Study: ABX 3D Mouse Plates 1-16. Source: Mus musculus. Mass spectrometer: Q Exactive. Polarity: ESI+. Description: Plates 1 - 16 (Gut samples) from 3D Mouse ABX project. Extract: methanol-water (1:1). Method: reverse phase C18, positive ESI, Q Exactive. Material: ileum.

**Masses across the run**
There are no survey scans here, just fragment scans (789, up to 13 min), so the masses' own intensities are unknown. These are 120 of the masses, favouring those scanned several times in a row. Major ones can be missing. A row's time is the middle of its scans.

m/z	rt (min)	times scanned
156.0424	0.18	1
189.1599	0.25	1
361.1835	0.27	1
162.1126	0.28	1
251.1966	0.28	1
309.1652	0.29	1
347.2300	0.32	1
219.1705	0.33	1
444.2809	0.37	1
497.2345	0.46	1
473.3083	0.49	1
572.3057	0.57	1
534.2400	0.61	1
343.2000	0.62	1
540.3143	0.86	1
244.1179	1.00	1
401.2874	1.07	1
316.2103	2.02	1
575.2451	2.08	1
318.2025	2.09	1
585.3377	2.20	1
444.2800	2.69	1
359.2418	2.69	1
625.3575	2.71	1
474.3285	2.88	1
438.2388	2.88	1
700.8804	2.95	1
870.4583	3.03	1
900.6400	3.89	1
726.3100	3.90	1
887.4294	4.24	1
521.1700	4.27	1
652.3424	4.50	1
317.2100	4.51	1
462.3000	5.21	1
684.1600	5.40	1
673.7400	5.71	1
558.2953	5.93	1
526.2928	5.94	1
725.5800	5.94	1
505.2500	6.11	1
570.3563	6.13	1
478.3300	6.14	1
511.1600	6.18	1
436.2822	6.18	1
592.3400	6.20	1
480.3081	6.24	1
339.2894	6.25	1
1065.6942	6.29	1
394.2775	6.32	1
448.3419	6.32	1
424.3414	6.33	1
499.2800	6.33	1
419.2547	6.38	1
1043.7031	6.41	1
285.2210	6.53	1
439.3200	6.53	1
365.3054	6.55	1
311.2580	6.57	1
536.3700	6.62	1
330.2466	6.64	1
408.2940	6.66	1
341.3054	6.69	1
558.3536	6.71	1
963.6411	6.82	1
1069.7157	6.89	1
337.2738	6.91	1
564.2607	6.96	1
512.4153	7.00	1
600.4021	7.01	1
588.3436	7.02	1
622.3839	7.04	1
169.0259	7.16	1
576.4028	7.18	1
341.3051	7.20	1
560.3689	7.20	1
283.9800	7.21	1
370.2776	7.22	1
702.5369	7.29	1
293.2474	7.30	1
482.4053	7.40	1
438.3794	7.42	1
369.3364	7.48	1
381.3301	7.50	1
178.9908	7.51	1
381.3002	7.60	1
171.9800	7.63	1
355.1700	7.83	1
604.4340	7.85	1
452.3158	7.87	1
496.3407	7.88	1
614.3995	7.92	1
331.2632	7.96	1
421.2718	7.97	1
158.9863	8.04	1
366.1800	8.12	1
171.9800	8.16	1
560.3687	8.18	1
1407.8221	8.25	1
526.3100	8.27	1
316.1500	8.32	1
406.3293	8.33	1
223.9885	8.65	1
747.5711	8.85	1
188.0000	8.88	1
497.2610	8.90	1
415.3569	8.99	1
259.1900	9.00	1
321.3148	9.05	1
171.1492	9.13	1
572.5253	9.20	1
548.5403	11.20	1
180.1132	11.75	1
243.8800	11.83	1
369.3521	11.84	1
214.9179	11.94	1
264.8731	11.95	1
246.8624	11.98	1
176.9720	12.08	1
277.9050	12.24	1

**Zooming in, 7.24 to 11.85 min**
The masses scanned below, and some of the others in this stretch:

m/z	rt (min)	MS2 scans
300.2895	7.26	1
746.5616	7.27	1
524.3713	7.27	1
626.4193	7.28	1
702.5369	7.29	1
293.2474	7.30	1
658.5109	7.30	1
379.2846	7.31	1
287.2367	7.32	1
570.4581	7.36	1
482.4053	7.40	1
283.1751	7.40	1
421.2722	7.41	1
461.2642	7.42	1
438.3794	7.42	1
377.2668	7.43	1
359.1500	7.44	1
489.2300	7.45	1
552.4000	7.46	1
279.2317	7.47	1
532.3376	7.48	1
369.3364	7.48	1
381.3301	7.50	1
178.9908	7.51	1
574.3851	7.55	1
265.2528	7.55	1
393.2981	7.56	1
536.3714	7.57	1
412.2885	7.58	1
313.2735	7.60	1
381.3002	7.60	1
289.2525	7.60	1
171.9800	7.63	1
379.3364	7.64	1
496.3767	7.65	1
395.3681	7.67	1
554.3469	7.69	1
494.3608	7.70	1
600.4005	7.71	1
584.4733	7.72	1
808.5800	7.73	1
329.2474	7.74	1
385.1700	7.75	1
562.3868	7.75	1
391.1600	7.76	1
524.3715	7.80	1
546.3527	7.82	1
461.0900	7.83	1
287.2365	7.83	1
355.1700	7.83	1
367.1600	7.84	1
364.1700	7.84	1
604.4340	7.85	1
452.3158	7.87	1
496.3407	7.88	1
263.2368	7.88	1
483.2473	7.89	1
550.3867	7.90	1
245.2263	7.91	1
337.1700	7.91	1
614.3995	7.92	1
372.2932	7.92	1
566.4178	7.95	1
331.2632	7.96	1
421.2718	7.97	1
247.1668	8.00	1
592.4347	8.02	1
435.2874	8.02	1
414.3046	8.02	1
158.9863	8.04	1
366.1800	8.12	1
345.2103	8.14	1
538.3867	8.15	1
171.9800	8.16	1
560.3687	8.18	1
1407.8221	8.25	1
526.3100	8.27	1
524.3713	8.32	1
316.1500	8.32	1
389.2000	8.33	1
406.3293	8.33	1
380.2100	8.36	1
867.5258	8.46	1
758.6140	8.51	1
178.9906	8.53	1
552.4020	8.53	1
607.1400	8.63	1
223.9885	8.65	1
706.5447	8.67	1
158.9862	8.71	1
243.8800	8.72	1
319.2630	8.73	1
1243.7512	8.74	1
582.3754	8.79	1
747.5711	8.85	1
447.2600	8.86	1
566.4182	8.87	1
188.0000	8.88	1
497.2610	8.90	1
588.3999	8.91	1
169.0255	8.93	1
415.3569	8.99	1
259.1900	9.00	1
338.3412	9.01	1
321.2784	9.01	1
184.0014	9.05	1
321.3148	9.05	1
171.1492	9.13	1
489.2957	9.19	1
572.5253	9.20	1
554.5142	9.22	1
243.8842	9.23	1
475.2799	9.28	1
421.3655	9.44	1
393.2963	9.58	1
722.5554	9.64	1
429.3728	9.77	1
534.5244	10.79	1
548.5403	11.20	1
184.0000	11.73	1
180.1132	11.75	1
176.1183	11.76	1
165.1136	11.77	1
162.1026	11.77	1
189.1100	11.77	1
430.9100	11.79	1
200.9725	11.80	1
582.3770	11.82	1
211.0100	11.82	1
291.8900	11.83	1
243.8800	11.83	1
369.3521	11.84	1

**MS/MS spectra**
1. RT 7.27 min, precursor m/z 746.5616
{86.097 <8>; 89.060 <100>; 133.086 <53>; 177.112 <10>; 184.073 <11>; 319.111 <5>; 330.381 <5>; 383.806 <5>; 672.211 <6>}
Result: Ion C37H80NO13+, likely [M+NH4]+ of C37H76O13; structure open. Likely class: Organooxygen compounds.
Structure candidates for C37H76O13 [M+NH4]+, most likely first: CCCCCCCCCCCCCOCCOCCOCCOCCOCCOCCOCCOCCOCCOCCOCCOCCO: 0.46; CC(C)CCCCCCCCCCOCCOCCOCCOCCOCCOCCOCCOCCOCCOCCOCCOCCO: 0.04; none of these: 0.50
Assigned peaks: 177.112 = C8H17O4+; 133.086 = C6H13O3+; 89.060 = C4H9O2+

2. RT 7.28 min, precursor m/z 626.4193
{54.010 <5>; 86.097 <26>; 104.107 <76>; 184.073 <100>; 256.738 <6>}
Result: Probably LPC 26:5, C34H60NO7P, as [M+H]+.
Assigned peaks: 184.073 = C5H15NO4P+; 104.107 = C5H14NO+; 86.097 = C5H12N+

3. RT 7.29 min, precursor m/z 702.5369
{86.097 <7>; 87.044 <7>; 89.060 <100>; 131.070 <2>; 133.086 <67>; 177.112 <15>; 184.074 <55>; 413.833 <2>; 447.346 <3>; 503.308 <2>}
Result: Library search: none. Formula: undetermined. Fragments with one fitting formula: 133.086 C6H13O3+, 89.060 C4H9O2+, 87.044 C4H7O2+, 86.097 C5H12N+.

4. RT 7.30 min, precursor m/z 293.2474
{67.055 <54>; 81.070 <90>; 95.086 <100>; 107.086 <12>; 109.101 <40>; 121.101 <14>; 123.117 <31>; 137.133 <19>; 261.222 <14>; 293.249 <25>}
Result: Tentatively the lipid FA 18:3 methyl ester (C19H32O2, [M+H]+).
Assigned peaks: 293.249 = precursor; 261.222 = C18H29O+ loss of CH4O; 137.133 = C10H17+ loss of C9H16O2; 123.117 = C9H15+ loss of C10H18O2; 121.101 = C9H13+ loss of C10H20O2; 109.101 = C8H13+ loss of C11H20O2; 107.086 = C8H11+ loss of C11H22O2; 95.086 = C7H11+ loss of C12H22O2; 81.070 = C6H9+; 67.055 = C5H7+

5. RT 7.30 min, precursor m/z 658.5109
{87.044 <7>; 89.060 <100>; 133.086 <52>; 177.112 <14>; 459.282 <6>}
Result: Ion C33H72NO11+, likely [M+NH4]+ of C33H68O11; structure open. Likely class: Organooxygen compounds.
Structure candidates for C33H68O11 [M+NH4]+, most likely first: C13-Alcohol-10-ethoxylate, CCCCCCCCCCCCCOCCOCCOCCOCCOCCOCCOCCOCCOCCOCCO: 0.23; CCCCCCCCCCCC(C)OCCOCCOCCOCCOCCOCCOCCOCCOCCOCCO: 0.20; CC(C)CCCCCCCCCCOCCOCCOCCOCCOCCOCCOCCOCCOCCOCCO: 0.05; none of these: 0.52
Assigned peaks: 459.282 = C20H43O11+ loss of C13H29N; 177.112 = C8H17O4+; 133.086 = C6H13O3+; 89.060 = C4H9O2+; 87.044 = C4H7O2+

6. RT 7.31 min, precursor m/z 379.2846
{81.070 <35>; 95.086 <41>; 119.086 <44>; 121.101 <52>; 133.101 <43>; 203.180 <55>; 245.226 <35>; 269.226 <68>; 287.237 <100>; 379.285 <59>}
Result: Ion C23H39O4+, likely [M+H]+ of C23H38O4; structure open. Likely class: Glycerolipids.
Assigned peaks: 379.285 = precursor; 287.237 = C20H31O+ loss of C3H8O3; 269.226 = C20H29+; 245.226 = C18H29+ loss of C5H10O4; 203.180 = C15H23+ loss of C8H16O4; 133.101 = C10H13+; 121.101 = C9H13+; 119.086 = C9H11+; 95.086 = C7H11+; 81.070 = C6H9+

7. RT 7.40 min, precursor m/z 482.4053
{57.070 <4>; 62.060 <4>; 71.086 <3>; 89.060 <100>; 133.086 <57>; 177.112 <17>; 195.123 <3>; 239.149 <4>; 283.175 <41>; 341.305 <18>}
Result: Ion C25H56NO7+, likely [M+NH4]+ of C25H52O7; structure open. Likely class: Organooxygen compounds.
Structure candidates for C25H52O7 [M+NH4]+, most likely first: CCCCCCCCCCCCCOCCOCCOCCOCCOCCOCCO: 0.27; CCCCCCCCCCCC(C)OCCOCCOCCOCCOCCOCCO (in silico): 0.08; none of these: 0.65
Assigned peaks: 283.175 = C12H27O7+ loss of C13H29N; 57.070 = C4H9+

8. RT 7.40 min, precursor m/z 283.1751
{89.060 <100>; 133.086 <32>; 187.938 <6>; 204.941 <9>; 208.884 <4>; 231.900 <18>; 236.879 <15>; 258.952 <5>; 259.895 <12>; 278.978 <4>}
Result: Tentatively Hexaethylene glycol, OCCOCCOCCOCCOCCOCCO (C12H26O7, [M+H]+). Likely class: Organooxygen compounds. This scan alone may not settle the call.
Structure candidates for C12H26O7 [M+H]+, most likely first: Hexaethylene glycol, OCCOCCOCCOCCOCCOCCO: 0.60; none of these: 0.40
Assigned peaks: 133.086 = C6H13O3+ loss of C6H14O4; 89.060 = C4H9O2+ loss of C8H18O5

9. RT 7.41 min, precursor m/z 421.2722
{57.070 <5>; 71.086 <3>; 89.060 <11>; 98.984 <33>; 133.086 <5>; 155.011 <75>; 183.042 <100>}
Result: Tentative composition C21H42O6P+.
Assigned peaks: 183.042 = C5H12O5P+; 155.011 = C3H8O5P+; 98.984 = H4O4P+; 57.070 = C4H9+

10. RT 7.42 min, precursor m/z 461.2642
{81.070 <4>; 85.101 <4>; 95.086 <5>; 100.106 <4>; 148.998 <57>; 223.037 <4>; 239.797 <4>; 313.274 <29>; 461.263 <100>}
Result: Tentatively CCCCCCCCCCCCCCCC(=O)OCC(O)COP(=O)(O)OCC or a related isomer (C21H43O7P, [M+Na]+). Likely class: Glycerophospholipids.
Assigned peaks: 461.263 = precursor; 313.274 = C19H37O3+ loss of C2H6NaO4P; 148.998 = C2H7NaO4P+; 95.086 = C7H11+; 85.101 = C6H13+; 81.070 = C6H9+

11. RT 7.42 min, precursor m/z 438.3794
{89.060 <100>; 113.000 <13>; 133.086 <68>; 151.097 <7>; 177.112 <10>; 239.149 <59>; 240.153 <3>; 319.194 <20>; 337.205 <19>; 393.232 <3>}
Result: Ion C23H52NO6+, likely [M+NH4]+ of C23H48O6; structure open. Likely class: Organooxygen compounds.
Structure candidates for C23H48O6 [M+NH4]+, most likely first: 2-[2-[2-[2-(2-tridecoxyethoxy)ethoxy]ethoxy]ethoxy]ethanol, CCCCCCCCCCCCCOCCOCCOCCOCCOCCO: 0.14; CCCCCCCCCCCC(C)OCCOCCOCCOCCOCCO (in silico): 0.09; CCCCCCCC(CCCCC)OCCOCCOCCOCCOCCO: 0.03; none of these: 0.74
Assigned peaks: 239.149 = C10H23O6+ loss of C13H29N; 151.097 = C6H15O4+

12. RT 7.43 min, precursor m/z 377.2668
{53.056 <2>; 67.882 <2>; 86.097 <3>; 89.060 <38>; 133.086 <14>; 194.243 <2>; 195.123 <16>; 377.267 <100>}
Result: Tentatively the lipid MG 18:2 (C21H38O4, [M+Na]+). Another ion of the same compound would help confirm this.

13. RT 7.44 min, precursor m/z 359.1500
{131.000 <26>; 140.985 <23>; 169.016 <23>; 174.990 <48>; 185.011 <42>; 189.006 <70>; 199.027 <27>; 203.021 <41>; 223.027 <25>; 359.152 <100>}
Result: Reads as metal adduct ion.

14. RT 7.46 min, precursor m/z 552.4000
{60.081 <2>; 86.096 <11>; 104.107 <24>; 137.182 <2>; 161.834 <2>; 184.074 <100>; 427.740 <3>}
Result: lysophosphatidylcholine; LPC 20:0; C28H58NO7P; [M+H]+.
Assigned peaks: 184.074 = C5H15NO4P+; 104.107 = C5H14NO+; 86.096 = C5H12N+

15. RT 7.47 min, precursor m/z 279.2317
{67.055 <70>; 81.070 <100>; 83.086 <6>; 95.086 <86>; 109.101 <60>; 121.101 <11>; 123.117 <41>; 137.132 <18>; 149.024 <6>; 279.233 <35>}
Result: Ion formula C18H31O2+; adduct and structure open. Likely class: Fatty Acyls.
Assigned peaks: 279.233 = precursor; 137.132 = C10H17+ loss of C8H14O2; 123.117 = C9H15+ loss of C9H16O2; 121.101 = C9H13+ loss of C9H18O2; 109.101 = C8H13+ loss of C10H18O2; 95.086 = C7H11+ loss of C11H20O2; 83.086 = C6H11+ loss of C12H20O2; 81.070 = C6H9+ loss of C12H22O2; 67.055 = C5H7+

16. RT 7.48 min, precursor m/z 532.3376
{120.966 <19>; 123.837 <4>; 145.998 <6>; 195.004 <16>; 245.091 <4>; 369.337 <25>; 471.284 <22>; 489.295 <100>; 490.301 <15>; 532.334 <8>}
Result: Tentatively the lipid LPE 20:0 (C25H52NO7P, [M+Na]+).
Assigned peaks: 532.334 = precursor; 489.295 = C23H47NaO7P+ loss of C2H5N; 471.284 = C23H45NaO6P+ loss of C2H7NO; 369.337 = C23H45O3+ loss of C2H7NNaO4P; 195.004 = C3H9NaO6P+; 145.998 = C2H6NNaO3P+

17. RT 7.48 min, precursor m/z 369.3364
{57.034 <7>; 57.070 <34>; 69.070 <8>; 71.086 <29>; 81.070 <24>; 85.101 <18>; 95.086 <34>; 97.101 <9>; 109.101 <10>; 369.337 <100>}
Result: Ion formula C23H45O3+; adduct and structure open.
Assigned peaks: 369.337 = precursor; 109.101 = C8H13+; 97.101 = C7H13+; 95.086 = C7H11+; 85.101 = C6H13+; 81.070 = C6H9+; 71.086 = C5H11+; 69.070 = C5H9+; 57.070 = C4H9+; 57.034 = C3H5O+

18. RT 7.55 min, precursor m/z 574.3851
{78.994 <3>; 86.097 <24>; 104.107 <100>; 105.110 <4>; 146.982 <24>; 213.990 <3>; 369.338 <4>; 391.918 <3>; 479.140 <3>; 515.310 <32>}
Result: Ion C28H58NNaO7P+, likely [M+Na]+ of C28H58NO7P; structure open. Likely class: Glycerophospholipids.
Assigned peaks: 515.310 = C25H49NaO7P+ loss of C3H9N; 369.338 = C23H45O3+; 146.982 = C2H5NaO4P+; 104.107 = C5H14NO+; 86.097 = C5H12N+

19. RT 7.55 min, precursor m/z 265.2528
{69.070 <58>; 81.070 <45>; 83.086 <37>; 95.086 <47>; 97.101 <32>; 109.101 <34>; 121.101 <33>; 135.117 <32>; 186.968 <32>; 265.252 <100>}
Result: FA 18:1, C18H34O2, [M+H-H2O]+ (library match). Class: fatty acid.
Assigned peaks: 265.252 = precursor; 135.117 = C10H15+ loss of C8H18O; 121.101 = C9H13+ loss of C9H20O; 109.101 = C8H13+ loss of C10H20O; 97.101 = C7H13+ loss of C11H20O; 95.086 = C7H11+ loss of C11H22O; 83.086 = C6H11+ loss of C12H22O; 81.070 = C6H9+ loss of C12H24O; 69.070 = C5H9+ loss of C13H24O

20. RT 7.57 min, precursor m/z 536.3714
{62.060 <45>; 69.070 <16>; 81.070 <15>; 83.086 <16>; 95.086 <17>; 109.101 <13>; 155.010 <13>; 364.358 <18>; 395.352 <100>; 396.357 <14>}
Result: Level 3: LPE 22:1 | C27H54NO7P | [M+H]+. Double-bond position and branching are not determined.
Assigned peaks: 395.352 = C25H47O3+ loss of C2H8NO4P; 364.358 = C24H46NO+ loss of C3H9O6P; 155.010 = C3H8O5P+; 109.101 = C8H13+; 95.086 = C7H11+; 83.086 = C6H11+; 81.070 = C6H9+; 69.070 = C5H9+; 62.060 = C2H8NO+

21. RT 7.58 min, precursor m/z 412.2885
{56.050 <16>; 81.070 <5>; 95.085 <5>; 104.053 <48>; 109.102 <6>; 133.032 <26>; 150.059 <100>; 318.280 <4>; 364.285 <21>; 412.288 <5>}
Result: Ion C23H42NO3S+, likely [M+H]+ of C23H41NO3S; structure open. Likely class: Carboxylic acids and derivatives.
Assigned peaks: 412.288 = precursor; 364.285 = C22H38NO3+ loss of CH4S; 318.280 = C21H36NO+ loss of C2H6O2S; 150.059 = C5H12NO2S+; 133.032 = C5H9O2S+; 109.102 = C8H13+; 104.053 = C4H10NS+; 95.085 = C7H11+; 81.070 = C6H9+; 56.050 = C3H6N+

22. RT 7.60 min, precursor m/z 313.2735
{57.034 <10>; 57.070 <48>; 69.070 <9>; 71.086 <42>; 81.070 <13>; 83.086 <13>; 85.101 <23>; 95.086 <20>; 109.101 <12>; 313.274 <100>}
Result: Ion formula C19H37O3+; adduct and structure open. Likely class: Glycerolipids.
Assigned peaks: 313.274 = precursor; 109.101 = C8H13+; 95.086 = C7H11+; 85.101 = C6H13+; 83.086 = C6H11+; 81.070 = C6H9+; 71.086 = C5H11+; 69.070 = C5H9+; 57.070 = C4H9+; 57.034 = C3H5O+

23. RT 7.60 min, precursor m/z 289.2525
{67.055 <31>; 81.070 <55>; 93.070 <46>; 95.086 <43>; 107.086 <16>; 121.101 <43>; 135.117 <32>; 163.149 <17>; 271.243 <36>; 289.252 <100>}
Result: Ion formula C20H33O+; adduct and structure open. Likely class: Fatty Acyls.
Assigned peaks: 289.252 = precursor; 271.243 = C20H31+ loss of H2O; 163.149 = C12H19+ loss of C8H14O; 135.117 = C10H15+ loss of C10H18O; 121.101 = C9H13+ loss of C11H20O; 107.086 = C8H11+ loss of C12H22O; 95.086 = C7H11+ loss of C13H22O; 93.070 = C7H9+ loss of C13H24O; 81.070 = C6H9+; 67.055 = C5H7+

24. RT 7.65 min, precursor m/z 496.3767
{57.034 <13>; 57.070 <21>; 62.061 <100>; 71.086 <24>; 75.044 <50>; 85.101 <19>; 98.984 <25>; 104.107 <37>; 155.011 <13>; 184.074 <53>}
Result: Ion formula C25H55NO6P+; adduct and structure open. Likely class: Glycerophospholipids.
Assigned peaks: 184.074 = C5H15NO4P+; 155.011 = C3H8O5P+; 104.107 = C5H14NO+; 98.984 = H4O4P+; 85.101 = C6H13+; 75.044 = C3H7O2+; 71.086 = C5H11+; 62.061 = C2H8NO+; 57.070 = C4H9+; 57.034 = C3H5O+

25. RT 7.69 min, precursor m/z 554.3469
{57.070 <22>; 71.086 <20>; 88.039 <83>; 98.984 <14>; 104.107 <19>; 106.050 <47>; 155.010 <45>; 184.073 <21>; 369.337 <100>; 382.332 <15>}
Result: Lipid LPS 20:0 (C26H52NO9P, [M+H]+); chains and positions are not fixed.
Assigned peaks: 382.332 = C23H44NO3+ loss of C3H9O6P; 369.337 = C23H45O3+ loss of C3H8NO6P; 184.073 = C5H15NO4P+; 155.010 = C3H8O5P+; 106.050 = C3H8NO3+; 104.107 = C5H14NO+; 98.984 = H4O4P+; 88.039 = C3H6NO2+; 71.086 = C5H11+; 57.070 = C4H9+

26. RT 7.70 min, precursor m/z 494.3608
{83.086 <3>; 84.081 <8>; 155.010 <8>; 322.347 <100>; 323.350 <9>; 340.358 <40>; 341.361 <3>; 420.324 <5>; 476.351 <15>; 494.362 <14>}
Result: LPE O-20:1, C25H52NO6P, [M+H]+ (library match). The chain is known only by its carbons and double bonds. Compound class: ether lysophosphatidylethanolamine.
Assigned peaks: 494.362 = precursor; 476.351 = C25H51NO5P+ loss of H2O; 420.324 = C22H47NO4P+ loss of C3H6O2; 340.358 = C22H46NO+ loss of C3H7O5P; 322.347 = C22H44N+ loss of C3H9O6P; 155.010 = C3H8O5P+

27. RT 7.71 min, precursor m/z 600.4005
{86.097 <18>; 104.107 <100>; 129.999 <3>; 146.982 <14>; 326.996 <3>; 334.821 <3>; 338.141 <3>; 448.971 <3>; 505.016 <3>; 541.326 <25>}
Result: Lipid LPC 22:1 (C30H60NO7P, [M+Na]+); chains and positions are not fixed.
Assigned peaks: 541.326 = C27H51NaO7P+ loss of C3H9N; 146.982 = C2H5NaO4P+; 104.107 = C5H14NO+; 86.097 = C5H12N+

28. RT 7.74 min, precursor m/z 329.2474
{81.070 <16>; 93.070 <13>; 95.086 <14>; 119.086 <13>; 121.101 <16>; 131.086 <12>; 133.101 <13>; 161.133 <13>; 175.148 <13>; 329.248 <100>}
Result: Ion formula C22H33O2+; adduct and structure open. Likely class: Fatty Acyls.
Assigned peaks: 329.248 = precursor; 175.148 = C13H19+ loss of C9H14O2; 161.133 = C12H17+ loss of C10H16O2; 133.101 = C10H13+ loss of C12H20O2; 131.086 = C10H11+ loss of C12H22O2; 121.101 = C9H13+; 119.086 = C9H11+; 95.086 = C7H11+; 93.070 = C7H9+; 81.070 = C6H9+

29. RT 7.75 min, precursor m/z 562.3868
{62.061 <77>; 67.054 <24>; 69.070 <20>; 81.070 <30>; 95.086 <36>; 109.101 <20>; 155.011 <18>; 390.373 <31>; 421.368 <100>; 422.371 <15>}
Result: LPE 24:2, C29H56NO7P, [M+H]+; lysophosphatidylethanolamine by its class-specific fragments. The chain is known only by its carbons and double bonds.
Assigned peaks: 421.368 = C27H49O3+ loss of C2H8NO4P; 390.373 = C26H48NO+ loss of C3H9O6P; 155.011 = C3H8O5P+; 109.101 = C8H13+; 95.086 = C7H11+; 81.070 = C6H9+; 69.070 = C5H9+; 67.054 = C5H7+; 62.061 = C2H8NO+

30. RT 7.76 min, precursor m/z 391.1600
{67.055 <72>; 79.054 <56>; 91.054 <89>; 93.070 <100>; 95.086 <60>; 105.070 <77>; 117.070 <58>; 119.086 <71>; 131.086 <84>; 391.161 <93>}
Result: C17H27O10+ fits the precursor's mass; [M+H]+ of C17H26O10. Structure not assigned.
Assigned peaks: 391.161 = precursor; 131.086 = C10H11+; 119.086 = C9H11+; 117.070 = C9H9+; 105.070 = C8H9+; 95.086 = C7H11+; 93.070 = C7H9+; 91.054 = C7H7+; 79.054 = C6H7+; 67.055 = C5H7+

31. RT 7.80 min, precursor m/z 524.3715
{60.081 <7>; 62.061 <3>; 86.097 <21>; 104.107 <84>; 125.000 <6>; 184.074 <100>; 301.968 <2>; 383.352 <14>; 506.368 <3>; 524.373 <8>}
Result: Ion formula C26H55NO7P+; adduct and structure open. Likely class: Glycerophospholipids.
Assigned peaks: 524.373 = precursor; 383.352 = C24H47O3+ loss of C2H8NO4P; 184.074 = C5H15NO4P+; 125.000 = C2H6O4P+; 104.107 = C5H14NO+; 86.097 = C5H12N+; 60.081 = C3H10N+

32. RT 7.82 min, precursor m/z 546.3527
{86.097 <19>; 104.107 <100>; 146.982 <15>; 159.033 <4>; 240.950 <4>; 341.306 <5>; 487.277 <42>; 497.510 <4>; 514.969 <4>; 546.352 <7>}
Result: LPC 18:0, C26H54NO7P, [M+Na]+ (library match). Branching and the place of the chain on the backbone are not determined. (lysophosphatidylcholine).
Assigned peaks: 546.352 = precursor; 341.306 = C21H41O3+; 146.982 = C2H5NaO4P+; 104.107 = C5H14NO+; 86.097 = C5H12N+

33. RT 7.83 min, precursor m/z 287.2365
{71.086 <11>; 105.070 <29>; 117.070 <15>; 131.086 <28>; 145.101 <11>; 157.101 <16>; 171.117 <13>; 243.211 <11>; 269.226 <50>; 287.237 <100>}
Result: Ion formula C20H31O+; adduct and structure open.
Assigned peaks: 287.237 = precursor; 269.226 = C20H29+ loss of H2O; 243.211 = C18H27+ loss of C2H4O; 171.117 = C13H15+ loss of C7H16O; 157.101 = C12H13+ loss of C8H18O; 145.101 = C11H13+ loss of C9H18O; 131.086 = C10H11+ loss of C10H20O; 117.070 = C9H9+ loss of C11H22O; 105.070 = C8H9+ loss of C12H22O; 71.086 = C5H11+

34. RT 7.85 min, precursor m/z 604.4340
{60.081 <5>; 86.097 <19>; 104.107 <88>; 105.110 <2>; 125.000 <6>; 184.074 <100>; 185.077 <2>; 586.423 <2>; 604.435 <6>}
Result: lysophosphatidylcholine; LPC 24:2; C32H62NO7P; [M+H]+. Double-bond position and branching are not determined.
Assigned peaks: 604.435 = precursor; 184.074 = C5H15NO4P+; 125.000 = C2H6O4P+; 104.107 = C5H14NO+; 86.097 = C5H12N+; 60.081 = C3H10N+

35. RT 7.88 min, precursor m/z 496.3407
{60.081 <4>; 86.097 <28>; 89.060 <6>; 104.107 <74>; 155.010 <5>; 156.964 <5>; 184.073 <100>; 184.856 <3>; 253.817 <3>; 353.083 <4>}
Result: [M+H]+ of LPC 16:0, C24H50NO7P (rule-based lipid annotation).
Assigned peaks: 184.073 = C5H15NO4P+; 155.010 = C3H8O5P+; 104.107 = C5H14NO+; 86.097 = C5H12N+

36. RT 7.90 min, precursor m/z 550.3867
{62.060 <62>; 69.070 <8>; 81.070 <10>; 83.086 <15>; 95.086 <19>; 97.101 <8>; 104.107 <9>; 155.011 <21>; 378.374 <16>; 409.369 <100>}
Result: Ion formula C28H57NO7P+; adduct and structure open. Likely class: Glycerophospholipids.
Assigned peaks: 409.369 = C26H49O3+ loss of C2H8NO4P; 378.374 = C25H48NO+ loss of C3H9O6P; 155.011 = C3H8O5P+; 104.107 = C5H14NO+; 97.101 = C7H13+; 95.086 = C7H11+; 83.086 = C6H11+; 81.070 = C6H9+; 69.070 = C5H9+; 62.060 = C2H8NO+

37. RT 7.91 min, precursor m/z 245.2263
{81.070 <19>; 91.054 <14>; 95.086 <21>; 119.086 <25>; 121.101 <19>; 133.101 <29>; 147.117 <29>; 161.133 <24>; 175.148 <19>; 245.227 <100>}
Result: Ion formula C18H29+; adduct and structure open.
Assigned peaks: 245.227 = precursor; 175.148 = C13H19+ loss of C5H10; 161.133 = C12H17+ loss of C6H12; 147.117 = C11H15+ loss of C7H14; 133.101 = C10H13+ loss of C8H16; 121.101 = C9H13+ loss of C9H16; 119.086 = C9H11+ loss of C9H18; 95.086 = C7H11+ loss of C11H18; 91.054 = C7H7+ loss of C11H22; 81.070 = C6H9+ loss of C12H20

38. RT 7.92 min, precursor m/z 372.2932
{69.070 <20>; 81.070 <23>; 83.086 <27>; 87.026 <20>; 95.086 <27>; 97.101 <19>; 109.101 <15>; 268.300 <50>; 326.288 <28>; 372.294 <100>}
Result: Ion C21H42NO2S+, likely [M+H]+ of C21H41NO2S; structure open. Likely class: Carboxylic acids and derivatives.
Structure candidates for C21H41NO2S [M+H]+, most likely first: CCCCCCCCCCCCCCCCCC1NC(C(=O)O)CS1 (in silico): 0.20; none of these: 0.80
Assigned peaks: 372.294 = precursor; 326.288 = C20H40NS+ loss of CH2O2; 268.300 = C18H38N+ loss of C3H4O2S; 109.101 = C8H13+; 97.101 = C7H13+; 95.086 = C7H11+; 87.026 = C4H7S+; 83.086 = C6H11+; 81.070 = C6H9+; 69.070 = C5H9+

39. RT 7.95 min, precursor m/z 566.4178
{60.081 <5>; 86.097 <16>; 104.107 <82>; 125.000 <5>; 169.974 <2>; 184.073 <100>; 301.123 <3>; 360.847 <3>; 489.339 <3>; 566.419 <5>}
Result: lysophosphatidylcholine; LPC 21:0; C29H60NO7P; [M+H]+. The spectrum gives chain length, not branching or attachment site.
Assigned peaks: 566.419 = precursor; 184.073 = C5H15NO4P+; 125.000 = C2H6O4P+; 104.107 = C5H14NO+; 86.097 = C5H12N+; 60.081 = C3H10N+

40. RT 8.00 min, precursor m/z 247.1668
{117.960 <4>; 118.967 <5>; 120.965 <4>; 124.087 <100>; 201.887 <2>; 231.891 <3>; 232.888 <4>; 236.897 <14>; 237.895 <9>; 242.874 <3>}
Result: Ion formula C12H19N6+; adduct and structure open.
Assigned peaks: 124.087 = C6H10N3+ loss of C6H9N3

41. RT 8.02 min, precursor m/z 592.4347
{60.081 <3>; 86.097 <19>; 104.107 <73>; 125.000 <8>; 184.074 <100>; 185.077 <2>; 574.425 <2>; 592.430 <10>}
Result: LPC 23:1, C31H62NO7P, [M+H]+; lysophosphatidylcholine by its class-specific fragments. Double-bond position and branching are not determined.
Assigned peaks: 592.430 = precursor; 184.074 = C5H15NO4P+; 125.000 = C2H6O4P+; 104.107 = C5H14NO+; 86.097 = C5H12N+

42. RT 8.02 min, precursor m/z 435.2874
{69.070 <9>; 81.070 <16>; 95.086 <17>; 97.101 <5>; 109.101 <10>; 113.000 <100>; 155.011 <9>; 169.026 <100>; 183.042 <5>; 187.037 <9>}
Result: Ion C22H44O6P+, likely [M+H]+ of C22H43O6P; structure open.
Structure candidates for C22H43O6P [M+H]+, most likely first: CCCCCCCCC=CCCCCCCC=COCC(O)COP(=O)(O)OC (in silico): 0.15; none of these: 0.85
Assigned peaks: 187.037 = C4H12O6P+; 183.042 = C5H12O5P+; 169.026 = C4H10O5P+; 155.011 = C3H8O5P+; 113.000 = CH6O4P+; 109.101 = C8H13+; 97.101 = C7H13+; 95.086 = C7H11+; 81.070 = C6H9+; 69.070 = C5H9+

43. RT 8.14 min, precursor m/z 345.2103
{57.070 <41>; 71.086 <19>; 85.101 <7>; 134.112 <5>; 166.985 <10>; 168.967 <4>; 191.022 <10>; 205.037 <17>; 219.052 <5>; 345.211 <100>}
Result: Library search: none. Formula: undetermined. Fragments with one fitting formula: 85.101 C6H13+, 71.086 C5H11+, 57.070 C4H9+.

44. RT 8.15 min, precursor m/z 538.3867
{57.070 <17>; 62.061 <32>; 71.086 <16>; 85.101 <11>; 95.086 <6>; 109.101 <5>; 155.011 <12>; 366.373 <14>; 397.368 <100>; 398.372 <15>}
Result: Lipid: LPE 22:0 (C27H56NO7P, [M+H]+). The spectrum gives chain length, not branching or attachment site.
Assigned peaks: 397.368 = C25H49O3+ loss of C2H8NO4P; 366.373 = C24H48NO+ loss of C3H9O6P; 155.011 = C3H8O5P+; 109.101 = C8H13+; 95.086 = C7H11+; 85.101 = C6H13+; 71.086 = C5H11+; 62.061 = C2H8NO+; 57.070 = C4H9+

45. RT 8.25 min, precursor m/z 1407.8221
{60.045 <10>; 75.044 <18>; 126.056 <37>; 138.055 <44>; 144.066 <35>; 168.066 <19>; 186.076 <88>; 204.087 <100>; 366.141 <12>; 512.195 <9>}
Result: Ion C66H123N2O29+, likely [M+H]+ of C66H122N2O29; structure open. Likely class: Sphingolipids.
Assigned peaks: 366.141 = C14H24NO10+; 204.087 = C8H14NO5+; 186.076 = C8H12NO4+; 168.066 = C8H10NO3+; 144.066 = C6H10NO3+; 138.055 = C7H8NO2+; 126.056 = C6H8NO2+; 75.044 = C3H7O2+; 60.045 = C2H6NO+

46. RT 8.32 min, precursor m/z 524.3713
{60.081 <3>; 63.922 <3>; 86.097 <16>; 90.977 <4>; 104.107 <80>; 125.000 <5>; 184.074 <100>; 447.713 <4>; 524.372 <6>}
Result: Lipid: LPC 18:0 (C26H54NO7P, [M+H]+).
Assigned peaks: 524.372 = precursor; 184.074 = C5H15NO4P+; 125.000 = C2H6O4P+; 104.107 = C5H14NO+; 86.097 = C5H12N+

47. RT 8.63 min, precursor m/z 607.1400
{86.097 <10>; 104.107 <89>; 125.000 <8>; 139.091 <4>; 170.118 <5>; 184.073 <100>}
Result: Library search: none. Ranked ion formulas (unconfirmed): C18H33N4O15P2+ 0.17. Fragments with one fitting formula: 104.107 C5H14NO+, 86.097 C5H12N+.

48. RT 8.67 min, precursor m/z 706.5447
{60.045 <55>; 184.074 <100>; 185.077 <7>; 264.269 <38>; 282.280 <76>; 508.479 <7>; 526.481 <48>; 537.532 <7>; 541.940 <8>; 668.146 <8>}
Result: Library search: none. Formula: undetermined. Losses from the precursor: C6H12O6 to 526.481. Fragments with one fitting formula: 60.045 C2H6NO+.

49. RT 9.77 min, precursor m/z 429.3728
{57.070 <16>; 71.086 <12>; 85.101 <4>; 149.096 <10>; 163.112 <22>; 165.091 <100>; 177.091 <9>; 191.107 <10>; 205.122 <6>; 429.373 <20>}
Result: Ion formula C29H49O2+; adduct and structure open. Likely class: Prenol lipids.
Assigned peaks: 429.373 = precursor; 205.122 = C13H17O2+; 191.107 = C12H15O2+; 177.091 = C11H13O2+; 165.091 = C10H13O2+; 163.112 = C11H15O+; 149.096 = C10H13O+; 85.101 = C6H13+; 71.086 = C5H11+; 57.070 = C4H9+

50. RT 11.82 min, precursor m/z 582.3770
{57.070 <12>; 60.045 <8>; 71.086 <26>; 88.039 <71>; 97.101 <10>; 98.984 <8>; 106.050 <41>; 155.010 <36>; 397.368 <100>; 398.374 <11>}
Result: Lipid LPS 22:0 (C28H56NO9P, [M+H]+); chains and positions are not fixed.
Assigned peaks: 397.368 = C25H49O3+ loss of C3H8NO6P; 155.010 = C3H8O5P+; 106.050 = C3H8NO3+; 98.984 = H4O4P+; 97.101 = C7H13+; 88.039 = C3H6NO2+; 71.086 = C5H11+; 60.045 = C2H6NO+; 57.070 = C4H9+

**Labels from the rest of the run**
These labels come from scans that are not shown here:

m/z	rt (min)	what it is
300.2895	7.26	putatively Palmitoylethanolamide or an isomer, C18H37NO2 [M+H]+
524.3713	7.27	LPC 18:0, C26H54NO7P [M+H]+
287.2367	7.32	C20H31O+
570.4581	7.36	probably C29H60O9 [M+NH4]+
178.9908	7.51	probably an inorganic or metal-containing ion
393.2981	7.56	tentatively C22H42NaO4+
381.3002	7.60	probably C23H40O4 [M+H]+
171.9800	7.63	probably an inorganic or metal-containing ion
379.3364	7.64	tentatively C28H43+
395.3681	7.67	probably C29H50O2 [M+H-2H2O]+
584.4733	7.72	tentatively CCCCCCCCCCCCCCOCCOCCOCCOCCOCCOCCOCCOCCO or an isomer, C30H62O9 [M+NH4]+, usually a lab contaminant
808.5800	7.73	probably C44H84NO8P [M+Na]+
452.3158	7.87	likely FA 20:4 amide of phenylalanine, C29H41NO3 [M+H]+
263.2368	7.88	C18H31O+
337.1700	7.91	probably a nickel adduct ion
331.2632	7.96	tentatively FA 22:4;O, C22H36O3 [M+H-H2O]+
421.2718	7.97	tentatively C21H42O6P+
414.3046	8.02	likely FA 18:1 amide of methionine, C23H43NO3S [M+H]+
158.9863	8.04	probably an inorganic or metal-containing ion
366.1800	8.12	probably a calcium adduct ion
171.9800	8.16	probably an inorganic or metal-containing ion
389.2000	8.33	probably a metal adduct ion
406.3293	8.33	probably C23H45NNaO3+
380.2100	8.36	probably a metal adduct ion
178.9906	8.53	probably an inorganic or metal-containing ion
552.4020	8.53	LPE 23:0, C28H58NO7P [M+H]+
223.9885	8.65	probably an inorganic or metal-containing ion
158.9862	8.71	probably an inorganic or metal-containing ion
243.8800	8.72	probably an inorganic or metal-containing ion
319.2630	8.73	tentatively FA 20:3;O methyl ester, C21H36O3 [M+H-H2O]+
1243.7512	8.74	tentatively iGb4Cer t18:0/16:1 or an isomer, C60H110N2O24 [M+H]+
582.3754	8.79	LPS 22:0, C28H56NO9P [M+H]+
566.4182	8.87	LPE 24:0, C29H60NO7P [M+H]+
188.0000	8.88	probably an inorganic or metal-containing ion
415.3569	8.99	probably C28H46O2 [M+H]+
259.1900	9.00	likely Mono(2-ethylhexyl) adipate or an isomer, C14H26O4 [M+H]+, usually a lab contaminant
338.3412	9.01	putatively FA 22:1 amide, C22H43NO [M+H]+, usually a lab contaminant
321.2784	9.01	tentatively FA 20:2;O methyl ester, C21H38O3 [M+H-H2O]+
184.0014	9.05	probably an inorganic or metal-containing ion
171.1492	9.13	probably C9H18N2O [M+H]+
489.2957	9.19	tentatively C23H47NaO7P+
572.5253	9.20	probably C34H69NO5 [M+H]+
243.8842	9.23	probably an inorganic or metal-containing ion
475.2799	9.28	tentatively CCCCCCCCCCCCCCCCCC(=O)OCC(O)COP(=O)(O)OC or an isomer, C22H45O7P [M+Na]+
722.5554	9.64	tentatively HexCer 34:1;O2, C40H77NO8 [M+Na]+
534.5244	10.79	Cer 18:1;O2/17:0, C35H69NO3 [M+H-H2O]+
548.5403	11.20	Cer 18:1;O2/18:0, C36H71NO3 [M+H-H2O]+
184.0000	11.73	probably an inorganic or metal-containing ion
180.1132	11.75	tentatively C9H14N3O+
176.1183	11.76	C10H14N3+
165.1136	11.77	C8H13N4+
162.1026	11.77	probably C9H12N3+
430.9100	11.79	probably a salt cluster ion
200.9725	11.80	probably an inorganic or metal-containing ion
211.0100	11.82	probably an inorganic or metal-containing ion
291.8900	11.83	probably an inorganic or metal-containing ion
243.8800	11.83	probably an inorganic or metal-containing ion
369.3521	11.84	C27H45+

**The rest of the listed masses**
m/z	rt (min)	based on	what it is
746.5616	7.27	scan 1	probably C37H76O13 [M+NH4]+
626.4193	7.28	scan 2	likely LPC 26:5, C34H60NO7P [M+H]+
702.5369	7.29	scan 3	no label
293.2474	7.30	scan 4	tentatively FA 18:3 methyl ester, C19H32O2 [M+H]+
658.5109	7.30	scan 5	probably C33H68O11 [M+NH4]+
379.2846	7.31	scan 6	probably C23H38O4 [M+H]+
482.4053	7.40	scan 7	probably C25H52O7 [M+NH4]+
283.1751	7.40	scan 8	tentatively Hexaethylene glycol, C12H26O7 [M+H]+, usually a lab contaminant
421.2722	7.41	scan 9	tentatively C21H42O6P+
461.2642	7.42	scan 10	tentatively CCCCCCCCCCCCCCCC(=O)OCC(O)COP(=O)(O)OCC or an isomer, C21H43O7P [M+Na]+
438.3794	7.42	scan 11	probably C23H48O6 [M+NH4]+
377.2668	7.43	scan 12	tentatively MG 18:2, C21H38O4 [M+Na]+
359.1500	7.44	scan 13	probably a metal adduct ion
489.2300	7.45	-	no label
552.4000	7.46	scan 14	LPC 20:0, C28H58NO7P [M+H]+
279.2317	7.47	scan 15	C18H31O2+
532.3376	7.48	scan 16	tentatively LPE 20:0, C25H52NO7P [M+Na]+
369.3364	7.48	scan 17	C23H45O3+
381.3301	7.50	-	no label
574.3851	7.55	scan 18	probably C28H58NO7P [M+Na]+
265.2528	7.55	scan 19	putatively FA 18:1, C18H34O2 [M+H-H2O]+
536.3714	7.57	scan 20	LPE 22:1, C27H54NO7P [M+H]+
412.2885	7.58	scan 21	probably C23H41NO3S [M+H]+
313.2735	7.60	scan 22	C19H37O3+
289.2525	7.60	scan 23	C20H33O+
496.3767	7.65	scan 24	C25H55NO6P+
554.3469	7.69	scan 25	LPS 20:0, C26H52NO9P [M+H]+
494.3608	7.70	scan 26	putatively LPE O-20:1, C25H52NO6P [M+H]+
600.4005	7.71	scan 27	LPC 22:1, C30H60NO7P [M+Na]+
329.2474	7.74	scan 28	C22H33O2+
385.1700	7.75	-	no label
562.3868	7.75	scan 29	LPE 24:2, C29H56NO7P [M+H]+
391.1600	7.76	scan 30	probably C17H26O10 [M+H]+
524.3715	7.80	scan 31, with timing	probably [M+H]+ of the molecule that gives 546.3527 (putatively LPC 18:0)
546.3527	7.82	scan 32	putatively LPC 18:0, C26H54NO7P [M+Na]+
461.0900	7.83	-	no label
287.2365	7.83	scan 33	C20H31O+
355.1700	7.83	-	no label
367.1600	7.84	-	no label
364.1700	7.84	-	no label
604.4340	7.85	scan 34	LPC 24:2, C32H62NO7P [M+H]+
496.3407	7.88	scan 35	LPC 16:0, C24H50NO7P [M+H]+
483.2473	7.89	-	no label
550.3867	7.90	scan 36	C28H57NO7P+
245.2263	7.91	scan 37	C18H29+
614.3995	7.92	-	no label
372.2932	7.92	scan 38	probably C21H41NO2S [M+H]+
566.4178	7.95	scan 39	LPC 21:0, C29H60NO7P [M+H]+
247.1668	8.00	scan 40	C12H19N6+
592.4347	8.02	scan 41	LPC 23:1, C31H62NO7P [M+H]+
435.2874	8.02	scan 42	probably C22H43O6P [M+H]+
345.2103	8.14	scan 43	no label
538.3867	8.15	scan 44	LPE 22:0, C27H56NO7P [M+H]+
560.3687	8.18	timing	probably [M+Na]+ of the molecule that gives 538.3867 (LPE 22:0)
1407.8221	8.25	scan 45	probably C66H122N2O29 [M+H]+
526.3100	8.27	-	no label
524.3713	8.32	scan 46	LPC 18:0, C26H54NO7P [M+H]+
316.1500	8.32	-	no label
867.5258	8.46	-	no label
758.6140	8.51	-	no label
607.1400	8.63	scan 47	no label
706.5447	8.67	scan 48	no label
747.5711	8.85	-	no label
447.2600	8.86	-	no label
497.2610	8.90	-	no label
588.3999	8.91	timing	probably [M+Na]+ of the molecule that gives 566.4182 (LPE 24:0)
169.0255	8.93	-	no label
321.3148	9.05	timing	probably [M+H-NH3]+ of the molecule that gives 338.3412 (putatively FA 22:1 amide), usually a lab contaminant
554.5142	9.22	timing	probably [M+H-H2O]+ of the molecule that gives 572.5253 (C34H69NO5)
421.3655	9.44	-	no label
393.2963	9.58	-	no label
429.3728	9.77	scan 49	C29H49O2+
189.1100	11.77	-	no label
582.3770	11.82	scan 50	LPS 22:0, C28H56NO9P [M+H]+

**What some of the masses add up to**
- At 7.82 min, 2 masses probably come from one molecule, putatively LPC 18:0 (C26H54NO7P): 546.3527 [M+Na]+ and 524.3715 [M+H]+.
- At 8.15 min, 2 masses probably come from one molecule, LPE 22:0 (C27H56NO7P): 538.3867 [M+H]+ and 560.3687 [M+Na]+.
- At 8.87 min, 2 masses probably come from one molecule, LPE 24:0 (C29H60NO7P): 566.4182 [M+H]+ and 588.3999 [M+Na]+.
- At 9.01 min, 2 masses probably come from one molecule, putatively FA 22:1 amide (C22H43NO), usually a lab contaminant: 338.3412 [M+H]+ and 321.3148 [M+H-NH3]+.
- At 9.20 min, 2 masses probably come from one molecule, C34H69NO5: 572.5253 [M+H]+ and 554.5142 [M+H-H2O]+.